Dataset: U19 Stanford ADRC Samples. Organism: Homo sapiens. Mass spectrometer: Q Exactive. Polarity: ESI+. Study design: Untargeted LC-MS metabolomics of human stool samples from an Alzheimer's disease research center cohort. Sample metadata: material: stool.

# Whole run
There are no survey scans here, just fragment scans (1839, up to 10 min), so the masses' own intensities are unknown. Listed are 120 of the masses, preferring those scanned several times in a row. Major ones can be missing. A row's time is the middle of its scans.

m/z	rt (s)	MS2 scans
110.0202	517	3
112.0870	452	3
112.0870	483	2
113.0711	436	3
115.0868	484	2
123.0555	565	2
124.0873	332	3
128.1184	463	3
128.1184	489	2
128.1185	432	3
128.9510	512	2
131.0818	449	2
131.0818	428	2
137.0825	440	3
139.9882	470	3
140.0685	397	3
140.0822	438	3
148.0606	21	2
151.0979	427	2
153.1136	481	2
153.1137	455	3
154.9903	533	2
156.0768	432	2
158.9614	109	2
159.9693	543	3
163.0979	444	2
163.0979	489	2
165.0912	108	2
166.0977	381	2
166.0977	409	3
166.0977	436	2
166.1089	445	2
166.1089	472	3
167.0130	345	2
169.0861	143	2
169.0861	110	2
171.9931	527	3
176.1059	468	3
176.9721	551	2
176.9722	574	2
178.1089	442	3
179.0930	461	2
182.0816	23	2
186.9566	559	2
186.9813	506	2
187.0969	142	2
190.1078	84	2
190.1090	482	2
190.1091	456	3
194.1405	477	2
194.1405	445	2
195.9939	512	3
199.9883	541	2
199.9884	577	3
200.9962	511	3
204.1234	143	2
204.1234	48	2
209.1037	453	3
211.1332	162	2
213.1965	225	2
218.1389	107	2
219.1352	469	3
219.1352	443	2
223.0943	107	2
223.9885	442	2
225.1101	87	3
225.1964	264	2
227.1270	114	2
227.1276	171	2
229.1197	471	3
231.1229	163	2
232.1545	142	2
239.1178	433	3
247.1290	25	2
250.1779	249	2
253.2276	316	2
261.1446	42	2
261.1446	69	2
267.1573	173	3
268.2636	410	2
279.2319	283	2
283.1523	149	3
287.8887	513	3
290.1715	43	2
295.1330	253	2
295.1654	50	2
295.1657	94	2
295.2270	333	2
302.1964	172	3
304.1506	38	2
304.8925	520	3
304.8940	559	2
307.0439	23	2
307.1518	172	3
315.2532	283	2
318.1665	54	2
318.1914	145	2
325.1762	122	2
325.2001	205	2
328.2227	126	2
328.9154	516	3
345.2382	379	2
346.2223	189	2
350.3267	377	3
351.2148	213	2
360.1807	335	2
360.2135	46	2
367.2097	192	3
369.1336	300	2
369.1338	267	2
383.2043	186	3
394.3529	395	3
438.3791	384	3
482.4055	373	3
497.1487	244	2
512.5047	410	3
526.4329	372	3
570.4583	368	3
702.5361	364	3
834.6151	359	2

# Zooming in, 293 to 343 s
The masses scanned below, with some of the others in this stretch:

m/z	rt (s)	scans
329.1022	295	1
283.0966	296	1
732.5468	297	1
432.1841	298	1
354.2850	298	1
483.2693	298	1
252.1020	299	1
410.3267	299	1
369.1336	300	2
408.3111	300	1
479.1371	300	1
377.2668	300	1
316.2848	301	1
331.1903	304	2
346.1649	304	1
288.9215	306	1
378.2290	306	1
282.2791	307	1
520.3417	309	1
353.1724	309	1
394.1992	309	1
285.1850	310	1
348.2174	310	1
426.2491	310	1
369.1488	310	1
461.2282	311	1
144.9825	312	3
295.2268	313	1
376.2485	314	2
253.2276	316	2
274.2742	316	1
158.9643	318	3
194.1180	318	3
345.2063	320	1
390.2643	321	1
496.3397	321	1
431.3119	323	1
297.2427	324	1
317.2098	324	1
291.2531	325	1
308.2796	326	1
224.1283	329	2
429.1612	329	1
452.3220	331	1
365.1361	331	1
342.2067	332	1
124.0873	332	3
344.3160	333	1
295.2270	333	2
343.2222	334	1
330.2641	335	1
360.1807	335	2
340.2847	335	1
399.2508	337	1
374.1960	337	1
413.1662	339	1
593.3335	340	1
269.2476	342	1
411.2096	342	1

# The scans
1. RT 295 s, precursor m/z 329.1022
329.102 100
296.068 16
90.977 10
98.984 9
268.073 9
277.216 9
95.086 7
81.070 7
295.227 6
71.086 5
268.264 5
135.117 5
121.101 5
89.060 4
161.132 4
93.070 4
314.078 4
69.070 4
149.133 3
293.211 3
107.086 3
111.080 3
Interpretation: Tentative composition C18H17O6+.

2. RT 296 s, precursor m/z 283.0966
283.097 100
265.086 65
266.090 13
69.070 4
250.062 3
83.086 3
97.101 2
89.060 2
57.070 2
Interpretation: Composition C17H15O4+; not identified further. Confidence 1.00.
Peak assignments: 69.070: C5H9+ | 265.086: C17H13O3+ loss of H2O | 283.097: precursor

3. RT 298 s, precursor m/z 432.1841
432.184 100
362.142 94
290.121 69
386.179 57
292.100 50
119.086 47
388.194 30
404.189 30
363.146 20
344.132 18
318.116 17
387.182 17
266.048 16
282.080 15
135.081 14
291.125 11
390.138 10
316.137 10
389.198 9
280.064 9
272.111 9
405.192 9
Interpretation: Losses from the precursor: CO to 404.189, C3H6 to 390.138, CO2 to 388.194, CH2O2 to 386.179. Tentative formulas, best first: C23H30NO5S+ 0.65. Top candidate: [M+H]+ of C23H29NO5S. Assuming C23H30NO5S+: peaks explained: 404.189 C22H30NO4S+, 390.138 C20H24NO5S+, 388.194 C22H30NO3S+, 386.179 C22H28NO3S+, 362.142 C19H24NO4S+, 344.132 C19H22NO3S+, 318.116 C17H20NO3S+, 316.137 C18H22NO2S+, 292.100 C15H18NO3S+, 290.121 C16H20NO2S+, 282.080 C13H16NO4S+, 280.064 C13H14NO4S+, 272.111 C16H18NOS+, 266.048 C12H12NO4S+, 135.081 C9H11O+, 119.086 C9H11+. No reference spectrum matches.

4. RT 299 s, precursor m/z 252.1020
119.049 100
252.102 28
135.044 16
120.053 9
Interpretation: Composition C16H14NO2+; not identified further. Confidence 0.98.
Peak assignments: 119.049: C8H7O+ loss of C8H7NO | 135.044: C8H7O2+ loss of C8H7N | 252.102: precursor

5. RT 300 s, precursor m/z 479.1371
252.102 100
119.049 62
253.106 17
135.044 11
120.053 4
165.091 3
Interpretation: Tentatively Cc1ccccc1C(=O)Nc1ccc(C(=O)Nc2ccc(Cl)cc2C(=O)CCC(=O)O)c(C)c1 (C26H23ClN2O5, [M+H]+). Confidence 0.63. Likely class: Benzene and substituted derivatives.
Possible structures for C26H23ClN2O5 [M+H]+ (probability): 0.63 Cc1ccccc1C(=O)Nc1ccc(C(=O)Nc2ccc(Cl)cc2C(=O)CCC(=O)O)c(C)c1 | 0.37 none of these
Peak assignments: 119.049: C8H7O+ | 135.044: C8H7O2+ | 252.102: C16H14NO2+

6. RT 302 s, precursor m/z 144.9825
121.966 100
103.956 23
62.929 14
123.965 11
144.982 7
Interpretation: Likely inorganic or metal-containing ion. Confidence 0.80.

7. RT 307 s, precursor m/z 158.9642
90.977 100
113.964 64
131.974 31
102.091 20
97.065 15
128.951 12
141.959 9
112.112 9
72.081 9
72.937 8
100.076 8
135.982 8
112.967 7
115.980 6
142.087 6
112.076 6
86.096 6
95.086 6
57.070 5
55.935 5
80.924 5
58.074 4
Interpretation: Likely salt cluster ion. Confidence 0.80.

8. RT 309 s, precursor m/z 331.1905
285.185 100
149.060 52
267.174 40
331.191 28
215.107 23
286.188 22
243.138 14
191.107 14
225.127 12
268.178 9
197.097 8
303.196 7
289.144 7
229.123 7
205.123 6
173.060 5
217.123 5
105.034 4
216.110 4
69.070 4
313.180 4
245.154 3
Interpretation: Level 3: C20H26O4 | [M+H]+ | carnosol or isomer | CC(C)c1cc2c(c(O)c1O)C13CCCC(C)(C)C1CC2OC3=O.
Peak assignments: 149.060: C9H9O2+ loss of C11H18O2 | 173.060: C11H9O2+ loss of C9H18O2 | 191.107: C12H15O2+ loss of C8H12O2 | 197.097: C14H13O+ loss of C6H14O3 | 205.123: C13H17O2+ loss of C7H10O2 | 215.107: C14H15O2+ loss of C6H12O2 | 217.123: C14H17O2+ loss of C6H10O2 | 225.127: C16H17O+ loss of C4H10O3 | 229.123: C15H17O2+ loss of C5H10O2 | 243.138: C16H19O2+ loss of C4H8O2 | 245.154: C16H21O2+ loss of C4H6O2 | 267.174: C19H23O+ loss of CH2O2 + H2O | 285.185: C19H25O2+ loss of CH2O2 | 289.144: C17H21O4+ loss of C3H6 | 303.196: C19H27O3+ loss of CO | 313.180: C20H25O3+ loss of H2O | 331.191: precursor

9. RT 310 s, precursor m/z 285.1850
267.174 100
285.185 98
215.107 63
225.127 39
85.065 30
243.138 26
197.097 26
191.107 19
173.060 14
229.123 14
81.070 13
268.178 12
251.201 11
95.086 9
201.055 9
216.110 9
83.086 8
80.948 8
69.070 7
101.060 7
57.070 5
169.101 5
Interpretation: Composition C19H25O2+; not identified further. Confidence 0.99.
Peak assignments: 57.070: C4H9+ | 69.070: C5H9+ | 81.070: C6H9+ | 83.086: C6H11+ | 85.065: C5H9O+ | 95.086: C7H11+ loss of C12H14O2 | 101.060: C5H9O2+ loss of C14H16 | 169.101: C13H13+ loss of C6H12O2 | 173.060: C11H9O2+ loss of C8H16 | 191.107: C12H15O2+ loss of C7H10 | 197.097: C14H13O+ loss of C5H12O | 215.107: C14H15O2+ loss of C5H10 | 225.127: C16H17O+ loss of C3H8O | 229.123: C15H17O2+ loss of C4H8 | 243.138: C16H19O2+ loss of C3H6 | 267.174: C19H23O+ loss of H2O | 285.185: precursor

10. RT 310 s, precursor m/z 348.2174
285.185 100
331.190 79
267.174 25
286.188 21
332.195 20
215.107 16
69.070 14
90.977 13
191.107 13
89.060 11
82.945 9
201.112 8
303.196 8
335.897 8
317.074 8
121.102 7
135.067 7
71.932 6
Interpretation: Composition C20H30NO4+; not identified further. Confidence 1.00.
Peak assignments: 69.070: C5H9+ | 121.102: C9H13+ | 191.107: C12H15O2+ loss of C8H15NO2 | 201.112: C10H17O4+ loss of C10H13N | 215.107: C14H15O2+ loss of C6H15NO2 | 267.174: C19H23O+ | 285.185: C19H25O2+ loss of CH5NO2 | 303.196: C19H27O3+ loss of CH3NO | 331.190: C20H27O4+ loss of NH3

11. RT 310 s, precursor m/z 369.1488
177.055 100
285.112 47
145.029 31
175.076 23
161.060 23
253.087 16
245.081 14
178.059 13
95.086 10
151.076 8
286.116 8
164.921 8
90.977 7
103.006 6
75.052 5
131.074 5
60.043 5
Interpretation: Small ions: 151.076 C9H11O2+, 95.086 C7H11+. Formula: undetermined. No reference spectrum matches.

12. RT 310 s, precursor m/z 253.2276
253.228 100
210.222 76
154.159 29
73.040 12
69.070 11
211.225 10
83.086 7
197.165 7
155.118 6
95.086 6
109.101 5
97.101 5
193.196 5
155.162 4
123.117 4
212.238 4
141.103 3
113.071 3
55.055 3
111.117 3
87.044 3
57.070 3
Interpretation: Tentative composition C15H29N2O+. Confidence 0.68.
Peak assignments: 55.055: C4H7+ loss of C11H22N2O | 69.070: C5H9+ loss of C10H20N2O | 73.040: C2H5N2O+ loss of C13H24 | 83.086: C6H11+ loss of C9H18N2O | 95.086: C7H11+ loss of C8H18N2O | 97.101: C7H13+ loss of C8H16N2O | 109.101: C8H13+ loss of C7H16N2O | 113.071: C5H9N2O+ loss of C10H20 | 123.117: C9H15+ loss of C6H14N2O | 141.103: C7H13N2O+ loss of C8H16 | 154.159: C10H20N+ loss of C5H9NO | 155.118: C8H15N2O+ loss of C7H14 | 193.196: C14H25+ loss of CH4N2O | 197.165: C11H21N2O+ loss of C4H8 | 210.222: C14H28N+ loss of HNCO | 253.228: precursor

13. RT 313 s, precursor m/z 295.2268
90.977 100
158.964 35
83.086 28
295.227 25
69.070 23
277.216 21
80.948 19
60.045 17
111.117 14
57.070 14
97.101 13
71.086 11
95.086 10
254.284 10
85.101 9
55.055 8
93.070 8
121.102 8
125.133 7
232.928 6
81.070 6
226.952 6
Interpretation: Likely formula C18H30O3 ([M+H]+, ion C18H31O3+). Much of the strong signal is not assigned to this ion.

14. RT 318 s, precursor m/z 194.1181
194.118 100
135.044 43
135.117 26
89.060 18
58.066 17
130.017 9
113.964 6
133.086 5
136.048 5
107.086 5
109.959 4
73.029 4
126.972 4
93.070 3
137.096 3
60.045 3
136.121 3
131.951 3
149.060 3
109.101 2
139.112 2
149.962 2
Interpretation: Tentative composition C11H16NO2+. Confidence 0.80.
Peak assignments: 58.066: C3H8N+ loss of C8H8O2 | 60.045: C2H6NO+ loss of C9H10O | 73.029: C3H5O2+ loss of C8H11N | 93.070: C7H9+ loss of C4H7NO2 | 107.086: C8H11+ loss of C3H5NO2 | 109.101: C8H13+ loss of C3H3NO2 | 135.044: C8H7O2+ loss of C3H9N | 135.117: C10H15+ loss of CHNO2 | 137.096: C9H13O+ loss of C2H3NO | 139.112: C9H15O+ loss of C2HNO | 149.060: C9H9O2+ loss of C2H7N | 194.118: precursor

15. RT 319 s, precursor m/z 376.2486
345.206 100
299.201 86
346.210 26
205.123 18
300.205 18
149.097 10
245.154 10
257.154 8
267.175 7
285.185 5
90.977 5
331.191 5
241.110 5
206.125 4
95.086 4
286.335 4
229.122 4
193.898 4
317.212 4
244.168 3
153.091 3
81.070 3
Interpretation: Tentative composition C22H34NO4+. Confidence 0.87.
Peak assignments: 95.086: C7H11+ | 149.097: C10H13O+ | 205.123: C13H17O2+ loss of C9H17NO2 | 245.154: C16H21O2+ loss of C6H13NO2 | 257.154: C17H21O2+ loss of C5H13NO2 | 267.175: C19H23O+ | 285.185: C19H25O2+ loss of C3H9NO2 | 299.201: C20H27O2+ loss of C2H7NO2 | 331.191: C20H27O4+ loss of C2H7N | 345.206: C21H29O4+ loss of CH5N

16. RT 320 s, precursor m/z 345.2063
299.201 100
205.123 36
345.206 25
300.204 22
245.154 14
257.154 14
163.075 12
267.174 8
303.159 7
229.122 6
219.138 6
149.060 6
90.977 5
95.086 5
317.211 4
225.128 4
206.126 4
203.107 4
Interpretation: Composition C21H29O4+; not identified further. Confidence 1.00. Likely class: Prenol lipids.
Peak assignments: 95.086: C7H11+ | 149.060: C9H9O2+ loss of C12H20O2 | 163.075: C10H11O2+ loss of C11H18O2 | 205.123: C13H17O2+ loss of C8H12O2 | 219.138: C14H19O2+ loss of C7H10O2 | 229.122: C15H17O2+ loss of C6H12O2 | 245.154: C16H21O2+ loss of C5H8O2 | 257.154: C17H21O2+ loss of C4H8O2 | 267.174: C19H23O+ loss of C2H6O3 | 299.201: C20H27O2+ loss of CH2O2 | 303.159: C18H23O4+ loss of C3H6 | 317.211: C20H29O3+ loss of CO | 345.206: precursor

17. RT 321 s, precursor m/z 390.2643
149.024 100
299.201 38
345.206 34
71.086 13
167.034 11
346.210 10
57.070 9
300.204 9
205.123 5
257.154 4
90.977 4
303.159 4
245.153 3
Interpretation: Tentative composition C23H36NO4+. Confidence 0.84.
Peak assignments: 57.070: C4H9+ | 71.086: C5H11+ | 149.024: C8H5O3+ | 167.034: C8H7O4+ | 205.123: C13H17O2+ loss of C10H19NO2 | 257.154: C17H21O2+ loss of C6H15NO2 | 299.201: C20H27O2+ loss of C3H9NO2 | 345.206: C21H29O4+ loss of C2H7N

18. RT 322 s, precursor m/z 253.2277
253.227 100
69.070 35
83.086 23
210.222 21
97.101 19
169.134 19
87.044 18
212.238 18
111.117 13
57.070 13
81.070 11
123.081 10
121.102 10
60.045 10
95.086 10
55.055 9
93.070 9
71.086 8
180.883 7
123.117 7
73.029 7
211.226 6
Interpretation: Tentative composition C15H29N2O+. Confidence 0.88.
Peak assignments: 55.055: C4H7+ loss of C11H22N2O | 57.070: C4H9+ loss of C11H20N2O | 60.045: C2H6NO+ loss of C13H23N | 69.070: C5H9+ loss of C10H20N2O | 71.086: C5H11+ loss of C10H18N2O | 81.070: C6H9+ loss of C9H20N2O | 83.086: C6H11+ loss of C9H18N2O | 93.070: C7H9+ loss of C8H20N2O | 95.086: C7H11+ loss of C8H18N2O | 97.101: C7H13+ loss of C8H16N2O | 111.117: C8H15+ loss of C7H14N2O | 121.102: C9H13+ loss of C6H16N2O | 123.081: C8H11O+ loss of C7H18N2 | 123.117: C9H15+ loss of C6H14N2O | 169.134: C9H17N2O+ loss of C6H12 | 210.222: C14H28N+ loss of HNCO | 253.227: precursor

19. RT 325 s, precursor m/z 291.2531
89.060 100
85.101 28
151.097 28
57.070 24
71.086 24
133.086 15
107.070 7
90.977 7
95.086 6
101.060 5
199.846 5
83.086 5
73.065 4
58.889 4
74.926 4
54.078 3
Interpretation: Composition C16H35O4+; not identified further. Confidence 1.00. Likely class: Organooxygen compounds.
Peak assignments: 57.070: C4H9+ | 71.086: C5H11+ | 73.065: C4H9O+ | 83.086: C6H11+ | 85.101: C6H13+ | 95.086: C7H11+ | 101.060: C5H9O2+ | 107.070: C4H11O3+ loss of C12H24O | 151.097: C6H15O4+ loss of C10H20

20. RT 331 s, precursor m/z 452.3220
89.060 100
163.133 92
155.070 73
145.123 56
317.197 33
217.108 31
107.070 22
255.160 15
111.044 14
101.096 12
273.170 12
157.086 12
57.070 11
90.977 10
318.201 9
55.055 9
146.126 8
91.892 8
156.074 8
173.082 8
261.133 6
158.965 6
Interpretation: Tentatively Bis[2-(2-butoxyethoxy)ethyl] hexandioate, CCCCOCCOCCOC(=O)CCCCC(=O)OCCOCCOCCCC (C22H42O8, [M+NH4]+). Confidence 0.69.
Possible structures for C22H42O8 [M+NH4]+ (probability): 0.69 Bis[2-(2-butoxyethoxy)ethyl] hexandioate, CCCCOCCOCCOC(=O)CCCCC(=O)OCCOCCOCCCC | 0.03 bis[2-(2-butoxyethoxy)ethyl] 2-propylpropanedioate, CCCCOCCOCCOC(=O)C(CCC)C(=O)OCCOCCOCCCC | 0.28 none of these
Peak assignments: 55.055: C4H7+ | 57.070: C4H9+ | 89.060: C4H9O2+ | 101.096: C6H13O+ | 107.070: C4H11O3+ | 111.044: C6H7O2+ | 145.123: C8H17O2+ | 155.070: C8H11O3+ | 157.086: C8H13O3+ | 163.133: C8H19O3+ | 173.082: C8H13O4+ | 217.108: C10H17O5+

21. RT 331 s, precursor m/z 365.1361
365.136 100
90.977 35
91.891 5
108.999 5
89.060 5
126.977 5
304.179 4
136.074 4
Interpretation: Tentative composition C20H22NaO5+. This scan alone may not settle the call.

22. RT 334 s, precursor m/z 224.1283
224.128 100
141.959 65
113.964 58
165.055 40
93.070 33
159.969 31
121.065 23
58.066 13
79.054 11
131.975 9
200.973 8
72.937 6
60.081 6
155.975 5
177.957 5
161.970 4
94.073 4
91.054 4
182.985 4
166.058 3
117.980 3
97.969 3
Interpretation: Composition C12H18NO3+; not identified further. This scan alone may not settle the call.

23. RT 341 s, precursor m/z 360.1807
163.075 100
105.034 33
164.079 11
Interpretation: Tentatively Di(propylene glycol) dibenzoate, CC(COCC(C)OC(=O)c1ccccc1)OC(=O)c1ccccc1 (C20H22O5, [M+NH4]+). Confidence 0.63.
Possible structures for C20H22O5 [M+NH4]+ (probability): 0.63 Di(propylene glycol) dibenzoate, CC(COCC(C)OC(=O)c1ccccc1)OC(=O)c1ccccc1 | 0.14 2-(2-benzoyloxypropoxy)propyl benzoate, CC(COC(=O)c1ccccc1)OCC(C)OC(=O)c1ccccc1 | 0.06 2-(1-benzoyloxypropan-2-yloxy)propyl benzoate, CC(COC(=O)c1ccccc1)OC(C)COC(=O)c1ccccc1 | 0.04 3-(3-benzoyloxypropoxy)propyl benzoate, O=C(OCCCOCCCOC(=O)c1ccccc1)c1ccccc1 | 0.13 none of these
Peak assignments: 105.034: C7H5O+ | 163.075: C10H11O2+ loss of C10H15NO3

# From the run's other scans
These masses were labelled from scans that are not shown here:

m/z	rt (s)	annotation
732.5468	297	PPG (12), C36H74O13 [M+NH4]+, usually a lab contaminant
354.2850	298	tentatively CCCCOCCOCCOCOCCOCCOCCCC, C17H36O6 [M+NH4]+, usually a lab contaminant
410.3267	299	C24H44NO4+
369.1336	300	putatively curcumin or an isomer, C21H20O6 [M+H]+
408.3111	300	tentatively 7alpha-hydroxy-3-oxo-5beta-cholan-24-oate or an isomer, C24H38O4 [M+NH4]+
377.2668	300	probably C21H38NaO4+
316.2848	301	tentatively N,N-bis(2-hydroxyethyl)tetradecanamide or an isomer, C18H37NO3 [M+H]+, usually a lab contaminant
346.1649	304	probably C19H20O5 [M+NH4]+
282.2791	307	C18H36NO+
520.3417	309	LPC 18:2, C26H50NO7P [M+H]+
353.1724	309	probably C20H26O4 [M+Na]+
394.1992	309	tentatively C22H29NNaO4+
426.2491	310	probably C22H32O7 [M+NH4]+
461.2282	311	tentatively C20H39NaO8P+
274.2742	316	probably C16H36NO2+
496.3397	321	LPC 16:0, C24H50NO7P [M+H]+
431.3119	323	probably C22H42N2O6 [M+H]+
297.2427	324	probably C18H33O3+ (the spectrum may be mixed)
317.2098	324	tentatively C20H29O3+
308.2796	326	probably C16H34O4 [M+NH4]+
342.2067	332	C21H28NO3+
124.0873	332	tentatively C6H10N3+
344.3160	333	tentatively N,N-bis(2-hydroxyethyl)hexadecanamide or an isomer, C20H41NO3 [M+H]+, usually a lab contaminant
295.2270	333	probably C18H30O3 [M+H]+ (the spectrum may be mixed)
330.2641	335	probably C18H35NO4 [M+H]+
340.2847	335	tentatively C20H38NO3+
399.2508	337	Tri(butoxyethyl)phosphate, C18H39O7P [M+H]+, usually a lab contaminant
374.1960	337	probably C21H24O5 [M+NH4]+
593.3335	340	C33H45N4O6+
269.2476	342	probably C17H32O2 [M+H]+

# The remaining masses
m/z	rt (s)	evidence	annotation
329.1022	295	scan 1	tentatively C18H17O6+
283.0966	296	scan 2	C17H15O4+
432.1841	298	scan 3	unlabelled
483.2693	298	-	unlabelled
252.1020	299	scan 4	C16H14NO2+
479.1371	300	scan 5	tentatively Cc1ccccc1C(=O)Nc1ccc(C(=O)Nc2ccc(Cl)cc2C(=O)CCC(=O)O)c(C)c1, C26H23ClN2O5 [M+H]+
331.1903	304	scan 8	tentatively carnosol or an isomer, C20H26O4 [M+H]+
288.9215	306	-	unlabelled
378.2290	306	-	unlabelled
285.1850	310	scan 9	C19H25O2+
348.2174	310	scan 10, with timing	probably [M+NH4]+ of the molecule that gives 353.1724 (C20H26O4)
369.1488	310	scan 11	unlabelled
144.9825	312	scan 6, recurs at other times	probably an inorganic or metal-containing ion (perhaps background, or a peak's tail)
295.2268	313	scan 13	probably C18H30O3 [M+H]+ (the spectrum may be mixed)
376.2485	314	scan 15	tentatively C22H34NO4+
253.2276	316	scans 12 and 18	tentatively C15H29N2O+
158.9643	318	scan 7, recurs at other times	probably a salt cluster ion (perhaps background, or a peak's tail)
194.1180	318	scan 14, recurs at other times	tentatively C11H16NO2+ (perhaps background, or a peak's tail)
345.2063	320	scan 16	C21H29O4+
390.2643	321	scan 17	tentatively C23H36NO4+
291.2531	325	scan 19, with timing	probably [M+H]+ of the molecule that gives 308.2796 (C16H34O4)
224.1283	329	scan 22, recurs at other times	probably C12H18NO3+ (perhaps background, or a peak's tail)
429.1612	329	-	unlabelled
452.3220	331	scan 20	tentatively Bis[2-(2-butoxyethoxy)ethyl] hexandioate, C22H42O8 [M+NH4]+, usually a lab contaminant
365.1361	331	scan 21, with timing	probably [M+Na]+ of the molecule that gives 360.1807 (tentatively Di(propylene glycol) dibenzoate), usually a lab contaminant
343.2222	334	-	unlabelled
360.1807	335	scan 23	tentatively Di(propylene glycol) dibenzoate, C20H22O5 [M+NH4]+, usually a lab contaminant
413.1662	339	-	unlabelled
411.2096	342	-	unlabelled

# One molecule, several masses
- At 309 s, 2 masses probably come from one molecule, C20H26O4: 353.1724 [M+Na]+ and 348.2174 [M+NH4]+.
- At 326 s, 2 masses probably come from one molecule, C16H34O4: 308.2796 [M+NH4]+ and 291.2531 [M+H]+.
- At 335 s, 2 masses probably come from one molecule, tentatively Di(propylene glycol) dibenzoate (C20H22O5), usually a lab contaminant: 360.1807 [M+NH4]+ and 365.1361 [M+Na]+.